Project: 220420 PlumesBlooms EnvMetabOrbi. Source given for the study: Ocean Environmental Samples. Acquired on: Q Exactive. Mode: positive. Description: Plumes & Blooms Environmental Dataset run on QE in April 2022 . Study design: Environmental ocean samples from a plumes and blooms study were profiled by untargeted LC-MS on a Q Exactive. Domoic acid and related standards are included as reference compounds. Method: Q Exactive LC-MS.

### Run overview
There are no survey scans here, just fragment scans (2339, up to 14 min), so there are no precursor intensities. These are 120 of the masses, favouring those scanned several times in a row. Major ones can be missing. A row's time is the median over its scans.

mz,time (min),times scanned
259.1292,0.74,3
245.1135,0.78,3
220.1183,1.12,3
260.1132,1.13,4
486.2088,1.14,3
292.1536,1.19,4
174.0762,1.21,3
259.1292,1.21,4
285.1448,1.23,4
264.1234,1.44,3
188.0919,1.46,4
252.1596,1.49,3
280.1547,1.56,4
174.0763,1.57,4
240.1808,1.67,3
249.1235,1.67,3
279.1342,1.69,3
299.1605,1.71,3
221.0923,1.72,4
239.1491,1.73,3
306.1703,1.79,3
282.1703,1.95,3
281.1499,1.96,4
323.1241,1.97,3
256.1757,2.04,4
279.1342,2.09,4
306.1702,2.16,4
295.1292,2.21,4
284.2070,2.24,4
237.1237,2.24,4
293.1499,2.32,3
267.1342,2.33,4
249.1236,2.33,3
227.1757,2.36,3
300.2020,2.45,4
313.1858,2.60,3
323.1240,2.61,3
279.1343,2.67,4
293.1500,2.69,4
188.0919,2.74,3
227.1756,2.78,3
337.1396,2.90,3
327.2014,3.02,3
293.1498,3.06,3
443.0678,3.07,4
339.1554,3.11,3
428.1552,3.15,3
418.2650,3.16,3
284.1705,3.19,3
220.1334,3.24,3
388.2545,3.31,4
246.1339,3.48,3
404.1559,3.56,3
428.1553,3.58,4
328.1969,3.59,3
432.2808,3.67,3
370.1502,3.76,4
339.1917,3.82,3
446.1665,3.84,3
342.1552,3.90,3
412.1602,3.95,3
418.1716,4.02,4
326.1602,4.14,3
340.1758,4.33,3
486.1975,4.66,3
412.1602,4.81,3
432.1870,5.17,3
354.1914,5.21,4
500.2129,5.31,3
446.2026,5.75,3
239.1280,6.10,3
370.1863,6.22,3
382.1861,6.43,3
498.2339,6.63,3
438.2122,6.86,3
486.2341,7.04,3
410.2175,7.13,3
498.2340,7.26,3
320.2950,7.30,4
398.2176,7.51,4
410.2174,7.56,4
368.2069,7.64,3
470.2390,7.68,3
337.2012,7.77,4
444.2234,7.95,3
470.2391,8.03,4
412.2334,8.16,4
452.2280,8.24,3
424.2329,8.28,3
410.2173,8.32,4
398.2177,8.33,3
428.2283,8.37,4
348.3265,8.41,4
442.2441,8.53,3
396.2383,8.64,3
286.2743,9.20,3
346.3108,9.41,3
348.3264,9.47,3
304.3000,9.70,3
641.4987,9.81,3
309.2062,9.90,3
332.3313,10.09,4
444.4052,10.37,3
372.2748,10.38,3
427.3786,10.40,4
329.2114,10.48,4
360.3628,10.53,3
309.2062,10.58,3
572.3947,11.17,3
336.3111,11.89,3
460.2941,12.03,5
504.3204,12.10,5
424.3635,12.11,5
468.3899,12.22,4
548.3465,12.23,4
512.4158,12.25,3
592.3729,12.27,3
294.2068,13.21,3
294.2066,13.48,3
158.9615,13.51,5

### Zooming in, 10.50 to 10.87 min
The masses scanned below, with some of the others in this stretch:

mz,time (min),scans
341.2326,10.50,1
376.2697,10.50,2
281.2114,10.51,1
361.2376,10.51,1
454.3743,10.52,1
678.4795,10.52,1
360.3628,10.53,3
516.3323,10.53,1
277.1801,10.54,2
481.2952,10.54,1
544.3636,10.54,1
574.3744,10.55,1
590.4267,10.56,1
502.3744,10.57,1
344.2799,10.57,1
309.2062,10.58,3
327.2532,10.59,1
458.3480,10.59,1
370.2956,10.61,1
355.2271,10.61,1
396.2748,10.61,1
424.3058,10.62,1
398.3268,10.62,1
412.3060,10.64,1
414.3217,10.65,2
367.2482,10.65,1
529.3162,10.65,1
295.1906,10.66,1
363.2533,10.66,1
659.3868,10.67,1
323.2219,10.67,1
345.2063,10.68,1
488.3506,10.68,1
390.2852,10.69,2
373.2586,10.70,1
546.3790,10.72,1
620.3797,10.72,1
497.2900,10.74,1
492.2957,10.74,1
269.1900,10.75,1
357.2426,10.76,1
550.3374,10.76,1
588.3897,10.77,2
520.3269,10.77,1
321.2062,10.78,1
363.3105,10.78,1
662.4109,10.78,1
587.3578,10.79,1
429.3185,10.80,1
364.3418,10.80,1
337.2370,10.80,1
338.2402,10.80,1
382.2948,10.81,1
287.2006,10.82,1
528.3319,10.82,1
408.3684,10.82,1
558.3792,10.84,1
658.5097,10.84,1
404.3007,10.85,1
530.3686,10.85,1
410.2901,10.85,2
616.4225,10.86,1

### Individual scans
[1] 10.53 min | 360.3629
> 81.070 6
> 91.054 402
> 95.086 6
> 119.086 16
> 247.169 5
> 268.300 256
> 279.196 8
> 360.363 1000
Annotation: The ion is C25H46N+.
Peaks: 91.054 C7H7+; 268.300 C18H38N+ loss of C7H8; 360.363 C25H46N+ (precursor)

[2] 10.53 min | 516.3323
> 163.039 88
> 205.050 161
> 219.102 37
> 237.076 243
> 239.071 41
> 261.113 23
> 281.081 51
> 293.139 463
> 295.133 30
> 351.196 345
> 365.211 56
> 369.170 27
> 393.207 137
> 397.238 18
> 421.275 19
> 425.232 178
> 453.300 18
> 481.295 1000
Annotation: C30H46NO6+; most likely C30H42O6 as [M+NH4]+. No structure assigned.
Peaks: 163.039 C9H7O3+; 205.050 C11H9O4+; 237.076 C12H13O5+; 239.071 C15H11O3+; 281.081 C17H13O4+; 293.139 C16H21O5+; 481.295 C30H41O5+ loss of H2O + NH3

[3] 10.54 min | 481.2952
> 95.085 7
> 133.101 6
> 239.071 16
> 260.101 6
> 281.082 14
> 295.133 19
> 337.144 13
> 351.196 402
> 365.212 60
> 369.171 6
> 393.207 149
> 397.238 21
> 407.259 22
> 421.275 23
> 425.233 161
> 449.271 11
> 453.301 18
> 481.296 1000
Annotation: Elutes with scan 2, and together they fit one molecule, C30H42O6, as [M+NH4]+ there and [M+H-H2O]+ here. So this ion is probably C30H41O5+.
Peaks: 295.133 C19H19O3+; 351.196 C23H27O3+; 365.212 C24H29O3+; 393.207 C25H29O4+ loss of C5H12O; 397.238 C25H33O4+ loss of C5H8O; 407.259 C27H35O3+ loss of C3H6O2; 421.275 C28H37O3+ loss of C2H4O2; 425.233 C26H33O5+ loss of C4H8; 453.301 C29H41O4+ loss of CO; 481.296 C30H41O5+ (precursor)

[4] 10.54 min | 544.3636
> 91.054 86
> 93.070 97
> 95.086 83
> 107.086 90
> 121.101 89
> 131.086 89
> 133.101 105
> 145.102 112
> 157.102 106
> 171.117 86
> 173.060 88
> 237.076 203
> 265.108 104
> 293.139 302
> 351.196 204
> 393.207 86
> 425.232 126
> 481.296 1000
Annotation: Ion formula probably C32H50NO6+.
Peaks: 91.054 C7H7+; 93.070 C7H9+; 95.086 C7H11+; 107.086 C8H11+; 121.101 C9H13+; 131.086 C10H11+; 133.101 C10H13+; 145.102 C11H13+; 157.102 C12H13+; 171.117 C13H15+; 173.060 C11H9O2+; 237.076 C12H13O5+; 265.108 C14H17O5+; 293.139 C16H21O5+; 481.296 C30H41O5+
Possible structures for C32H46O6 [M+NH4]+ (probability): 0.29 leptomycin A, CC(C=CC1OC(=O)C=CC1C)=CC(C)CC=CC(C)=CC(C)C(=O)C(C)C(O)C(C)CC(C)=CC(=O)O; 0.16 CCC(C=CC1CC=CC(=O)O1)=CC(C)CC=CC(C)=CC(C)C(=O)C(C)C(O)C(C)CC(C)=CC(=O)O; 0.55 something else

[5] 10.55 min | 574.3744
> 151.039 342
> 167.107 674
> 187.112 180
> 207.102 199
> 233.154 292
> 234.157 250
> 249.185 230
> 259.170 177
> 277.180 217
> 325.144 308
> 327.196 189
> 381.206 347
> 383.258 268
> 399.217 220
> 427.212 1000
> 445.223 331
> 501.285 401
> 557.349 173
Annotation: Ion formula probably C33H52NO7+.
Peaks: 151.039 C8H7O3+; 167.107 C10H15O2+; 187.112 C13H15O+; 207.102 C12H15O3+; 233.154 C15H21O2+; 249.185 C16H25O2+; 259.170 C17H23O2+; 277.180 C17H25O3+; 327.196 C21H27O3+; 383.258 C25H35O3+; 399.217 C24H31O5+; 445.223 C25H33O7+; 501.285 C29H41O7+ loss of C4H11N; 557.349 C33H49O7+ loss of NH3

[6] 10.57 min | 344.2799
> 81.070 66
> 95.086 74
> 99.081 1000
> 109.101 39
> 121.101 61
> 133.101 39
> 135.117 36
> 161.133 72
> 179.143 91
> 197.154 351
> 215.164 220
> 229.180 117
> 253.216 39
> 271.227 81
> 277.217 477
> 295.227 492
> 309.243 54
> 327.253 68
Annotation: The ion is C19H38NO4+.
Peaks: 81.070 C6H9+; 95.086 C7H11+; 99.081 C6H11O+; 121.101 C9H13+; 161.133 C12H17+; 179.143 C12H19O+; 197.154 C12H21O2+; 215.164 C12H23O3+; 229.180 C13H25O3+; 271.227 C16H31O3+ loss of C3H7NO; 277.217 C18H29O2+; 295.227 C18H31O3+; 309.243 C19H33O3+ loss of H2O + NH3; 327.253 C19H35O4+ loss of NH3

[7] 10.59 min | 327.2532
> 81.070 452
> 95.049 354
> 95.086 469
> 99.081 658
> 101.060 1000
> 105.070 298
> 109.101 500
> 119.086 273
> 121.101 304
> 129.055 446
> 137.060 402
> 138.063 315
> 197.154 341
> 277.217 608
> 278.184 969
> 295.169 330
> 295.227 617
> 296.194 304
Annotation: C19H35O4+; most likely C19H34O4 as [M+H]+. No structure assigned.
Peaks: 81.070 C6H9+; 95.049 C6H7O+; 95.086 C7H11+; 99.081 C6H11O+; 101.060 C5H9O2+; 105.070 C8H9+; 109.101 C8H13+; 119.086 C9H11+; 121.101 C9H13+; 129.055 C6H9O3+; 137.060 C8H9O2+; 197.154 C12H21O2+; 277.217 C18H29O2+; 295.227 C18H31O3+ loss of CH4O

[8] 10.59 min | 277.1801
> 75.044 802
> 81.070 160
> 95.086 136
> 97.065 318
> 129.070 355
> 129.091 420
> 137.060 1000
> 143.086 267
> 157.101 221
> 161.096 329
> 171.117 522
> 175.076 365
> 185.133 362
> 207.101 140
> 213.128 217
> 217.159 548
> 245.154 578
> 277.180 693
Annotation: The ion is C17H25O3+.
Peaks: 75.044 C3H7O2+; 81.070 C6H9+; 95.086 C7H11+; 97.065 C6H9O+; 129.070 C10H9+; 129.091 C7H13O2+; 137.060 C8H9O2+; 143.086 C11H11+; 157.101 C12H13+; 161.096 C11H13O+; 171.117 C13H15+; 175.076 C11H11O2+; 185.133 C14H17+ loss of C3H8O3; 207.101 C12H15O3+ loss of C5H10; 213.128 C15H17O+; 217.159 C15H21O+ loss of C2H4O2; 245.154 C16H21O2+ loss of CH4O; 277.180 C17H25O3+ (precursor)

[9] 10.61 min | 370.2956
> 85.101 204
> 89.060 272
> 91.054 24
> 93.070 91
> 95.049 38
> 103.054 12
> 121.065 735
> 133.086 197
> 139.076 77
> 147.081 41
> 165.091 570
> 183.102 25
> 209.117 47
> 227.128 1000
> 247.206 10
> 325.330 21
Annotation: C21H40NO4+; most likely C21H36O4 as [M+NH4]+. No structure assigned. Class: Phenol ethers.
Peaks: 85.101 C6H13+; 93.070 C7H9+; 121.065 C8H9O+; 139.076 C8H11O2+; 147.081 C10H11O+; 165.091 C10H13O2+; 227.128 C12H19O4+
Possible structures for C21H36O4 [M+NH4]+ (probability): 0.29 CCCCCCC(C)(C)c1ccc(OCCOCCOCCO)cc1; 0.71 something else

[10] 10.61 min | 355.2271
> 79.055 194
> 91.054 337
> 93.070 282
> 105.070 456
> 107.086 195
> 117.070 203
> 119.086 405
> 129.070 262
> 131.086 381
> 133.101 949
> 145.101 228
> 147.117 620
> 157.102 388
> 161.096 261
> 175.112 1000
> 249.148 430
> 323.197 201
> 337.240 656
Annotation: The ion is C23H31O3+.
Peaks: 79.055 C6H7+; 91.054 C7H7+; 93.070 C7H9+; 105.070 C8H9+; 107.086 C8H11+; 117.070 C9H9+; 119.086 C9H11+; 129.070 C10H9+; 131.086 C10H11+; 133.101 C10H13+; 145.101 C11H13+; 147.117 C11H15+; 157.102 C12H13+; 161.096 C11H13O+; 175.112 C12H15O+; 249.148 C15H21O3+

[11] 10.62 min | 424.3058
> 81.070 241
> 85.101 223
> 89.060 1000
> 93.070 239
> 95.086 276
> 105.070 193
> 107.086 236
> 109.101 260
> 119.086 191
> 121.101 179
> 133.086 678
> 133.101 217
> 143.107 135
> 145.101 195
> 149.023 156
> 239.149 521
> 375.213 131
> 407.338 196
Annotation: Ion formula probably C24H42NO5+.
Peaks: 81.070 C6H9+; 85.101 C6H13+; 93.070 C7H9+; 95.086 C7H11+; 105.070 C8H9+; 107.086 C8H11+; 109.101 C8H13+; 119.086 C9H11+; 121.101 C9H13+; 133.101 C10H13+; 143.107 C8H15O2+; 145.101 C11H13+; 149.023 C8H5O3+

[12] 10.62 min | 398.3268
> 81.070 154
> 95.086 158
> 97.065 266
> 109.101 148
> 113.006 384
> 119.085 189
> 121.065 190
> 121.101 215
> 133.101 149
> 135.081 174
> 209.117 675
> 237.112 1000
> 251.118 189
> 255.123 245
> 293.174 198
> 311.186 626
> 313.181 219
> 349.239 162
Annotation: By mass alone: 135.081 C9H11O+, 133.101 C10H13+, 121.101 C9H13+, 121.065 C8H9O+, 119.085 C9H11+, 109.101 C8H13+, 97.065 C6H9O+, 95.086 C7H11+, 81.070 C6H9+.

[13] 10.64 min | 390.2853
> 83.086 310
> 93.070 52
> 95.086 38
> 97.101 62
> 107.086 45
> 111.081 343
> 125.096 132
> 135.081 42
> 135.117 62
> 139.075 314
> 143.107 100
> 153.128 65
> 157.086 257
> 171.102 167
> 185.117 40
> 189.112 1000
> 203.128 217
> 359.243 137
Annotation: C20H40NO6+; most likely C20H36O6 as [M+NH4]+. No structure assigned.
Peaks: 83.086 C6H11+; 93.070 C7H9+; 97.101 C7H13+; 107.086 C8H11+; 111.081 C7H11O+; 125.096 C8H13O+; 135.081 C9H11O+; 135.117 C10H15+; 139.075 C8H11O2+; 143.107 C8H15O2+; 153.128 C10H17O+; 157.086 C8H13O3+; 171.102 C9H15O3+; 185.117 C10H17O3+; 189.112 C9H17O4+; 203.128 C10H19O4+; 359.243 C19H35O6+ loss of CH5N

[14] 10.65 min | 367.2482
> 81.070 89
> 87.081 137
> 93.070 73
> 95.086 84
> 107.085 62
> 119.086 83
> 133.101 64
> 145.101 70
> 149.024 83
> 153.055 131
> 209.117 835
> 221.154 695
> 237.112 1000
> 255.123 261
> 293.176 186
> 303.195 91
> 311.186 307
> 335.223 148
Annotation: Ion formula probably C21H35O5+.
Peaks: 81.070 C6H9+; 87.081 C5H11O+; 93.070 C7H9+; 95.086 C7H11+; 107.085 C8H11+; 119.086 C9H11+; 133.101 C10H13+; 145.101 C11H13+; 149.024 C8H5O3+; 153.055 C8H9O3+; 209.117 C12H17O3+; 221.154 C14H21O2+; 237.112 C13H17O4+; 255.123 C13H19O5+; 293.176 C17H25O4+ loss of C4H10O; 303.195 C19H27O3+; 311.186 C17H27O5+ loss of C4H8; 335.223 C20H31O4+ loss of CH4O

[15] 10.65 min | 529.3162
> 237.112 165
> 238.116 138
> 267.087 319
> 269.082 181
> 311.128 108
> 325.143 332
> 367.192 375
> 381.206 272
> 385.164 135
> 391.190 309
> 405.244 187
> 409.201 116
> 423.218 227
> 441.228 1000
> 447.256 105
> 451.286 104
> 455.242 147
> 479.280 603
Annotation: Unknown.

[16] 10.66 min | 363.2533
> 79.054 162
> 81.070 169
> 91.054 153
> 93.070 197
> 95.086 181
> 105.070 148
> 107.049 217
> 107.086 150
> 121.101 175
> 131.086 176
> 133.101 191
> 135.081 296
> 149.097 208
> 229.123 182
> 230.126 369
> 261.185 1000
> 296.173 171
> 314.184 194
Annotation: C22H35O4+; most likely C22H34O4 as [M+H]+. No structure assigned.
Peaks: 79.054 C6H7+; 81.070 C6H9+; 91.054 C7H7+; 93.070 C7H9+; 95.086 C7H11+; 105.070 C8H9+; 107.049 C7H7O+; 107.086 C8H11+; 121.101 C9H13+; 131.086 C10H11+; 133.101 C10H13+; 135.081 C9H11O+; 149.097 C10H13O+; 261.185 C17H25O2+

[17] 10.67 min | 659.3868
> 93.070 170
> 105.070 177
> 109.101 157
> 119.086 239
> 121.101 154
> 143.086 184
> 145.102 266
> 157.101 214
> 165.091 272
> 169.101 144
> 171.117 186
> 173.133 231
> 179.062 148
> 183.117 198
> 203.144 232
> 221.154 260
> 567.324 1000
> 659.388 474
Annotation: By mass alone: 173.133 C13H17+, 171.117 C13H15+, 169.101 C13H13+, 165.091 C10H13O2+, 157.101 C12H13+, 145.102 C11H13+, 143.086 C11H11+, 121.101 C9H13+, 119.086 C9H11+, 109.101 C8H13+, 105.070 C8H9+, 93.070 C7H9+. Candidate ion formulas, none certain: C31H55N4O11+, score 0.26; C41H56O5P+, score 0.21.

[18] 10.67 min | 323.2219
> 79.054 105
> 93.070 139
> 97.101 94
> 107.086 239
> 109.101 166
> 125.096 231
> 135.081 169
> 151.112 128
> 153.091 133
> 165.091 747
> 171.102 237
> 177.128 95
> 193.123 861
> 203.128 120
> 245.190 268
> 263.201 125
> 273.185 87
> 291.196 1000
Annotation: C19H31O4+; most likely C19H30O4 as [M+H]+. No structure assigned.
Peaks: 79.054 C6H7+; 93.070 C7H9+; 97.101 C7H13+; 107.086 C8H11+; 109.101 C8H13+; 125.096 C8H13O+; 135.081 C9H11O+; 151.112 C10H15O+; 153.091 C9H13O2+; 165.091 C10H13O2+; 171.102 C9H15O3+; 177.128 C12H17O+; 193.123 C12H17O2+; 203.128 C10H19O4+; 245.190 C17H25O+ loss of C2H6O3; 263.201 C17H27O2+ loss of C2H4O2; 273.185 C18H25O2+; 291.196 C18H27O3+ loss of CH4O

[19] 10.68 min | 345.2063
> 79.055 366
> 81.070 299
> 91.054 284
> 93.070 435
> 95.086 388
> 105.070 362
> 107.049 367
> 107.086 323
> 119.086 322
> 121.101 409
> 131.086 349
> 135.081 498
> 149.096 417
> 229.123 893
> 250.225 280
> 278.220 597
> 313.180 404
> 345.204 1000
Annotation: Neutral losses: CH4O to 313.180. By mass alone: 149.096 C10H13O+, 135.081 C9H11O+, 131.086 C10H11+, 121.101 C9H13+, 119.086 C9H11+, 107.086 C8H11+, 107.049 C7H7O+, 105.070 C8H9+, 95.086 C7H11+, 93.070 C7H9+, 91.054 C7H7+, 81.070 C6H9+, 79.055 C6H7+. Commonly read as 91.054 (benzyl or tropylium), though other structures fit.

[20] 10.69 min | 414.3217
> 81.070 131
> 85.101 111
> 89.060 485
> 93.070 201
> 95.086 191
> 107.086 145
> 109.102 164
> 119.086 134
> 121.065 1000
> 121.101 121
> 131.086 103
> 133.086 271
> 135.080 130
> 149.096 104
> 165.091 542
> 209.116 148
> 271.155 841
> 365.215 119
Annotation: The ion is C23H44NO5+.
Peaks: 81.070 C6H9+; 85.101 C6H13+; 93.070 C7H9+; 95.086 C7H11+; 107.086 C8H11+; 109.102 C8H13+; 119.086 C9H11+; 121.065 C8H9O+; 121.101 C9H13+; 131.086 C10H11+; 135.080 C9H11O+; 149.096 C10H13O+; 165.091 C10H13O2+; 271.155 C14H23O5+

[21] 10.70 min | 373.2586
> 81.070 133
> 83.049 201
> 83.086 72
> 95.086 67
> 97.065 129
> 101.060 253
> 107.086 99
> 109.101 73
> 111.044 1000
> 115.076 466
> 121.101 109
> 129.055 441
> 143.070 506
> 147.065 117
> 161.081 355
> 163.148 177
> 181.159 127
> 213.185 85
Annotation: Appears at about the same time as scan 13, and the two masses fit one molecule, C20H36O6, as [M+NH4]+ there and [M+H]+ here. So this ion is probably C20H37O6+.
Peaks: 81.070 C6H9+; 83.049 C5H7O+; 83.086 C6H11+; 95.086 C7H11+; 97.065 C6H9O+; 101.060 C5H9O2+; 107.086 C8H11+; 109.101 C8H13+; 111.044 C6H7O2+; 115.076 C6H11O2+; 121.101 C9H13+; 129.055 C6H9O3+; 143.070 C7H11O3+; 147.065 C6H11O4+; 161.081 C7H13O4+; 163.148 C12H19+; 181.159 C12H21O+; 213.185 C13H25O2+

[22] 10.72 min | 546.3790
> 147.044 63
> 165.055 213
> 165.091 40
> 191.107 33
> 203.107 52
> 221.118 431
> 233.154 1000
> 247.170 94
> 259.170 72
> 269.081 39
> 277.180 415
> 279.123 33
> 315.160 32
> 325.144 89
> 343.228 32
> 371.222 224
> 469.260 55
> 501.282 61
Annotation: Ion formula probably C32H52NO6+.
Peaks: 147.044 C9H7O2+; 165.055 C9H9O3+; 203.107 C13H15O2+; 221.118 C13H17O3+; 233.154 C15H21O2+; 247.170 C16H23O2+; 259.170 C17H23O2+; 277.180 C17H25O3+; 371.222 C23H31O4+

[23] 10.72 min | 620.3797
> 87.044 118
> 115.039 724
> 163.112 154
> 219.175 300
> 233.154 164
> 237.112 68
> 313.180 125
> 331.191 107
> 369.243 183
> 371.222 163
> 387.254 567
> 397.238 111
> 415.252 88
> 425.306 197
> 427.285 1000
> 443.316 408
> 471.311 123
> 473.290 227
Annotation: Ion formula probably C34H54NO9+.
Peaks: 87.044 C4H7O2+; 115.039 C5H7O3+; 163.112 C11H15O+; 219.175 C15H23O+; 233.154 C15H21O2+; 237.112 C13H17O4+; 313.180 C20H25O3+; 331.191 C20H27O4+; 369.243 C24H33O3+; 371.222 C23H31O4+; 387.254 C24H35O4+; 397.238 C25H33O4+; 425.306 C28H41O3+; 427.285 C27H39O4+; 443.316 C28H43O4+; 471.311 C29H43O5+; 473.290 C28H41O6+

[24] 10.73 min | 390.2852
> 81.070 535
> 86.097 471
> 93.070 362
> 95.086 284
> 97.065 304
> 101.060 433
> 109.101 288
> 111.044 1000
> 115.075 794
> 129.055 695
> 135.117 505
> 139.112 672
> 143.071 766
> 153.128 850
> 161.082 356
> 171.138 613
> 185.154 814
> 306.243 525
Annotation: The ion is C20H40NO6+.
Peaks: 81.070 C6H9+; 93.070 C7H9+; 95.086 C7H11+; 97.065 C6H9O+; 101.060 C5H9O2+; 109.101 C8H13+; 111.044 C6H7O2+; 115.075 C6H11O2+; 129.055 C6H9O3+; 135.117 C10H15+; 139.112 C9H15O+; 143.071 C7H11O3+; 153.128 C10H17O+; 161.082 C7H13O4+; 171.138 C10H19O2+; 185.154 C11H21O2+; 306.243 C19H32NO2+

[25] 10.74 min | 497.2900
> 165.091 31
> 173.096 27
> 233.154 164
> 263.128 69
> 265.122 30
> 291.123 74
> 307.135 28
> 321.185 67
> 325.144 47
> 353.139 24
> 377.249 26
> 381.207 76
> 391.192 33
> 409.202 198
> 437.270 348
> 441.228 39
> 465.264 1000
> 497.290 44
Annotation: The ion is C30H41O6+.
Peaks: 233.154 C15H21O2+; 263.128 C15H19O4+; 291.123 C16H19O5+; 321.185 C22H25O2+; 325.144 C20H21O4+; 381.207 C24H29O4+; 409.202 C25H29O5+ loss of C5H12O; 437.270 C28H37O4+ loss of C2H4O2; 465.264 C29H37O5+ loss of CH4O; 497.290 C30H41O6+ (precursor)

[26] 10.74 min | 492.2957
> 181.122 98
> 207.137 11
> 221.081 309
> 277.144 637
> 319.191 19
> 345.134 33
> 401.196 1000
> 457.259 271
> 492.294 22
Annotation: C27H42NO7+; most likely C27H38O7 as [M+NH4]+. No structure assigned.
Peaks: 181.122 C11H17O2+; 221.081 C12H13O4+; 277.144 C16H21O4+; 457.259 C27H37O6+ loss of H2O + NH3; 492.294 C27H42NO7+ (precursor)

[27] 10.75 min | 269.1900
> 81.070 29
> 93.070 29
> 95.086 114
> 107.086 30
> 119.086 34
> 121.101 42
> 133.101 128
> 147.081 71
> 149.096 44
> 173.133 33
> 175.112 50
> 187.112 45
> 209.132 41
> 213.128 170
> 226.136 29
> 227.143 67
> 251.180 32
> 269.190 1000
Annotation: The ion is C19H25O+.
Peaks: 81.070 C6H9+; 93.070 C7H9+; 95.086 C7H11+; 107.086 C8H11+; 119.086 C9H11+; 121.101 C9H13+; 133.101 C10H13+; 147.081 C10H11O+; 149.096 C10H13O+; 173.133 C13H17+ loss of C6H8O; 175.112 C12H15O+ loss of C7H10; 187.112 C13H15O+ loss of C6H10; 209.132 C16H17+ loss of C3H8O; 213.128 C15H17O+ loss of C4H8; 226.136 C16H18O+•; 227.143 C16H19O+ loss of C3H6; 251.180 C19H23+ loss of H2O; 269.190 C19H25O+ (precursor)

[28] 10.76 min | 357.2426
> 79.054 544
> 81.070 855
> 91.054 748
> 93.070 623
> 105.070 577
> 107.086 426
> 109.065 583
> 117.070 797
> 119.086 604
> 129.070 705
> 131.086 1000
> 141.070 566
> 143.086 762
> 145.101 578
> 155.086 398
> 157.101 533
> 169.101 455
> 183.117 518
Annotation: The ion is C23H33O3+.
Peaks: 79.054 C6H7+; 81.070 C6H9+; 91.054 C7H7+; 93.070 C7H9+; 105.070 C8H9+; 107.086 C8H11+; 109.065 C7H9O+; 117.070 C9H9+; 119.086 C9H11+; 129.070 C10H9+; 131.086 C10H11+; 141.070 C11H9+; 143.086 C11H11+; 145.101 C11H13+; 155.086 C12H11+; 157.101 C12H13+; 169.101 C13H13+; 183.117 C14H15+

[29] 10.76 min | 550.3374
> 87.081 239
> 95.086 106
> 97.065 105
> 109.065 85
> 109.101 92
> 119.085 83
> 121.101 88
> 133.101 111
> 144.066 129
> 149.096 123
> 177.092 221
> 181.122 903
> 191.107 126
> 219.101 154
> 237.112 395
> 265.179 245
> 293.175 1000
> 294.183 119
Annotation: C30H48NO8+; most likely C30H44O8 as [M+NH4]+. No structure assigned.
Peaks: 87.081 C5H11O+; 95.086 C7H11+; 97.065 C6H9O+; 109.065 C7H9O+; 109.101 C8H13+; 119.085 C9H11+; 121.101 C9H13+; 133.101 C10H13+; 149.096 C10H13O+; 177.092 C11H13O2+; 181.122 C11H17O2+; 191.107 C12H15O2+; 219.101 C13H15O3+; 237.112 C13H17O4+; 265.179 C16H25O3+; 293.175 C17H25O4+; 294.183 C17H26O4+•

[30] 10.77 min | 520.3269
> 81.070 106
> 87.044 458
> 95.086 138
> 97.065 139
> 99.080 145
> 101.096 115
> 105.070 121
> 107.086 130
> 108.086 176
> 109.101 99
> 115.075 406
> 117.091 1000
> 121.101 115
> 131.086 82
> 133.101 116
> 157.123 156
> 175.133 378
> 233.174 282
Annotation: Ion formula probably C29H46NO7+. The call may need more than this one scan.
Peaks: 81.070 C6H9+; 87.044 C4H7O2+; 95.086 C7H11+; 97.065 C6H9O+; 99.080 C6H11O+; 101.096 C6H13O+; 105.070 C8H9+; 107.086 C8H11+; 109.101 C8H13+; 115.075 C6H11O2+; 117.091 C6H13O2+; 121.101 C9H13+; 131.086 C10H11+; 133.101 C10H13+; 157.123 C9H17O2+; 175.133 C9H19O3+; 233.174 C12H25O4+

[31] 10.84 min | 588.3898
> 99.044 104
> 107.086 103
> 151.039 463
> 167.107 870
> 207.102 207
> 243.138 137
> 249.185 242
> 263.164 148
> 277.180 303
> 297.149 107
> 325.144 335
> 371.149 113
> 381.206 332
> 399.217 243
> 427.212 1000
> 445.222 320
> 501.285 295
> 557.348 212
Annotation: Ion formula probably C34H54NO7+.
Peaks: 99.044 C5H7O2+; 107.086 C8H11+; 151.039 C8H7O3+; 167.107 C10H15O2+; 207.102 C12H15O3+; 243.138 C16H19O2+; 249.185 C16H25O2+; 263.164 C16H23O3+; 277.180 C17H25O3+; 297.149 C19H21O3+; 399.217 C24H31O5+; 445.222 C25H33O7+; 501.285 C29H41O7+ loss of C5H13N; 557.348 C33H49O7+ loss of CH5N

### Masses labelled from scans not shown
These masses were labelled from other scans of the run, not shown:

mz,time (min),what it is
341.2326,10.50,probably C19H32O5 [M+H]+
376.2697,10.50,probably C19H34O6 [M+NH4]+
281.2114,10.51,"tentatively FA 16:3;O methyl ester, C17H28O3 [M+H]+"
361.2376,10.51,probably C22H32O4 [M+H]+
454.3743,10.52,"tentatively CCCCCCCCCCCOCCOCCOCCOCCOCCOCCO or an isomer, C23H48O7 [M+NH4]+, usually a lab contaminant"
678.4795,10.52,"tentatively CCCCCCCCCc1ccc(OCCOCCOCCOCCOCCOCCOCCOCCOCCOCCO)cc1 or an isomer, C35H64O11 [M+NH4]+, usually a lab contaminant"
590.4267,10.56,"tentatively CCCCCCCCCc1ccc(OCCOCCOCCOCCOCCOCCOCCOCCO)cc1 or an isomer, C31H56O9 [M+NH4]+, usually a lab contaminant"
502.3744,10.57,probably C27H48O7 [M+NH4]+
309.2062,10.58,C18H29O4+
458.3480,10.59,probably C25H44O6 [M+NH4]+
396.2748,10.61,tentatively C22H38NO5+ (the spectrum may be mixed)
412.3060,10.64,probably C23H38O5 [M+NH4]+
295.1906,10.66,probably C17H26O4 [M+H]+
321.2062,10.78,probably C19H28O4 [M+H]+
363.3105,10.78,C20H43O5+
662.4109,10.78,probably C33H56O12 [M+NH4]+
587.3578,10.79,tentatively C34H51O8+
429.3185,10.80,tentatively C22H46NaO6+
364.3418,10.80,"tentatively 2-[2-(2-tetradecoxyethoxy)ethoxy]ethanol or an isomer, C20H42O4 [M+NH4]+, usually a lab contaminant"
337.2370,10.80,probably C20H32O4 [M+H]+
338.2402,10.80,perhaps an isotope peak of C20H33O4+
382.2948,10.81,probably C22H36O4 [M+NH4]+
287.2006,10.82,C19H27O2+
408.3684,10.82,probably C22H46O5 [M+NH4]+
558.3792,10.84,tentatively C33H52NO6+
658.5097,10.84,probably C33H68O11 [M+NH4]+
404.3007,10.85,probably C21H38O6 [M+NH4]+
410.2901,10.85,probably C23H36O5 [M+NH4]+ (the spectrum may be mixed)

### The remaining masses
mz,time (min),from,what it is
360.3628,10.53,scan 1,C25H46N+
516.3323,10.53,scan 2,probably C30H42O6 [M+NH4]+
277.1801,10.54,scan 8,C17H25O3+
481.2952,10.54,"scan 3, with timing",probably [M+H-H2O]+ of the molecule that gives 516.3323 (C30H42O6)
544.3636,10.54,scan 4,tentatively C32H50NO6+
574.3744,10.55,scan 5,tentatively C33H52NO7+
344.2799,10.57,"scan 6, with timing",probably [M+NH4]+ of the molecule that gives 327.2532 (C19H34O4)
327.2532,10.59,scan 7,probably C19H34O4 [M+H]+
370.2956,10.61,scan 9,probably C21H36O4 [M+NH4]+
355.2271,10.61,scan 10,C23H31O3+
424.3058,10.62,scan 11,tentatively C24H42NO5+
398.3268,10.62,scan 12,not assigned
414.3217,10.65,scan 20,C23H44NO5+
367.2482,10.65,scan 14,tentatively C21H35O5+
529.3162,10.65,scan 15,not assigned
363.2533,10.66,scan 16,probably C22H34O4 [M+H]+
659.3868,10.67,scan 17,not assigned
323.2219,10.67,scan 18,probably C19H30O4 [M+H]+
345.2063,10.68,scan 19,not assigned
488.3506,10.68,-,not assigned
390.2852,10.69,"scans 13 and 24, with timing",probably [M+NH4]+ of the molecule that gives 373.2586 (C20H36O6)
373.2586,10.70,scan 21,probably C20H36O6 [M+H]+
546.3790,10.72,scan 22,tentatively C32H52NO6+
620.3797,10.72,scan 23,tentatively C34H54NO9+
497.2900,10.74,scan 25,C30H41O6+
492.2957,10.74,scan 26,probably C27H38O7 [M+NH4]+
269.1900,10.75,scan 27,C19H25O+
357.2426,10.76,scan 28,C23H33O3+
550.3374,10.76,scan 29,probably C30H44O8 [M+NH4]+
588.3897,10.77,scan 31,tentatively C34H54NO7+
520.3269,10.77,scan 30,tentatively C29H46NO7+
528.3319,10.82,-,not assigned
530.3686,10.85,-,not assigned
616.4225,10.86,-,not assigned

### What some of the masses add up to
- At 10.53 min, 2 masses probably come from one molecule, C30H42O6: 516.3323 [M+NH4]+ and 481.2952 [M+H-H2O]+.
- At 10.59 min, 2 masses probably come from one molecule, C19H34O4: 327.2532 [M+H]+ and 344.2799 [M+NH4]+.
- At 10.70 min, 2 masses probably come from one molecule, C20H36O6: 373.2586 [M+H]+ and 390.2852 [M+NH4]+.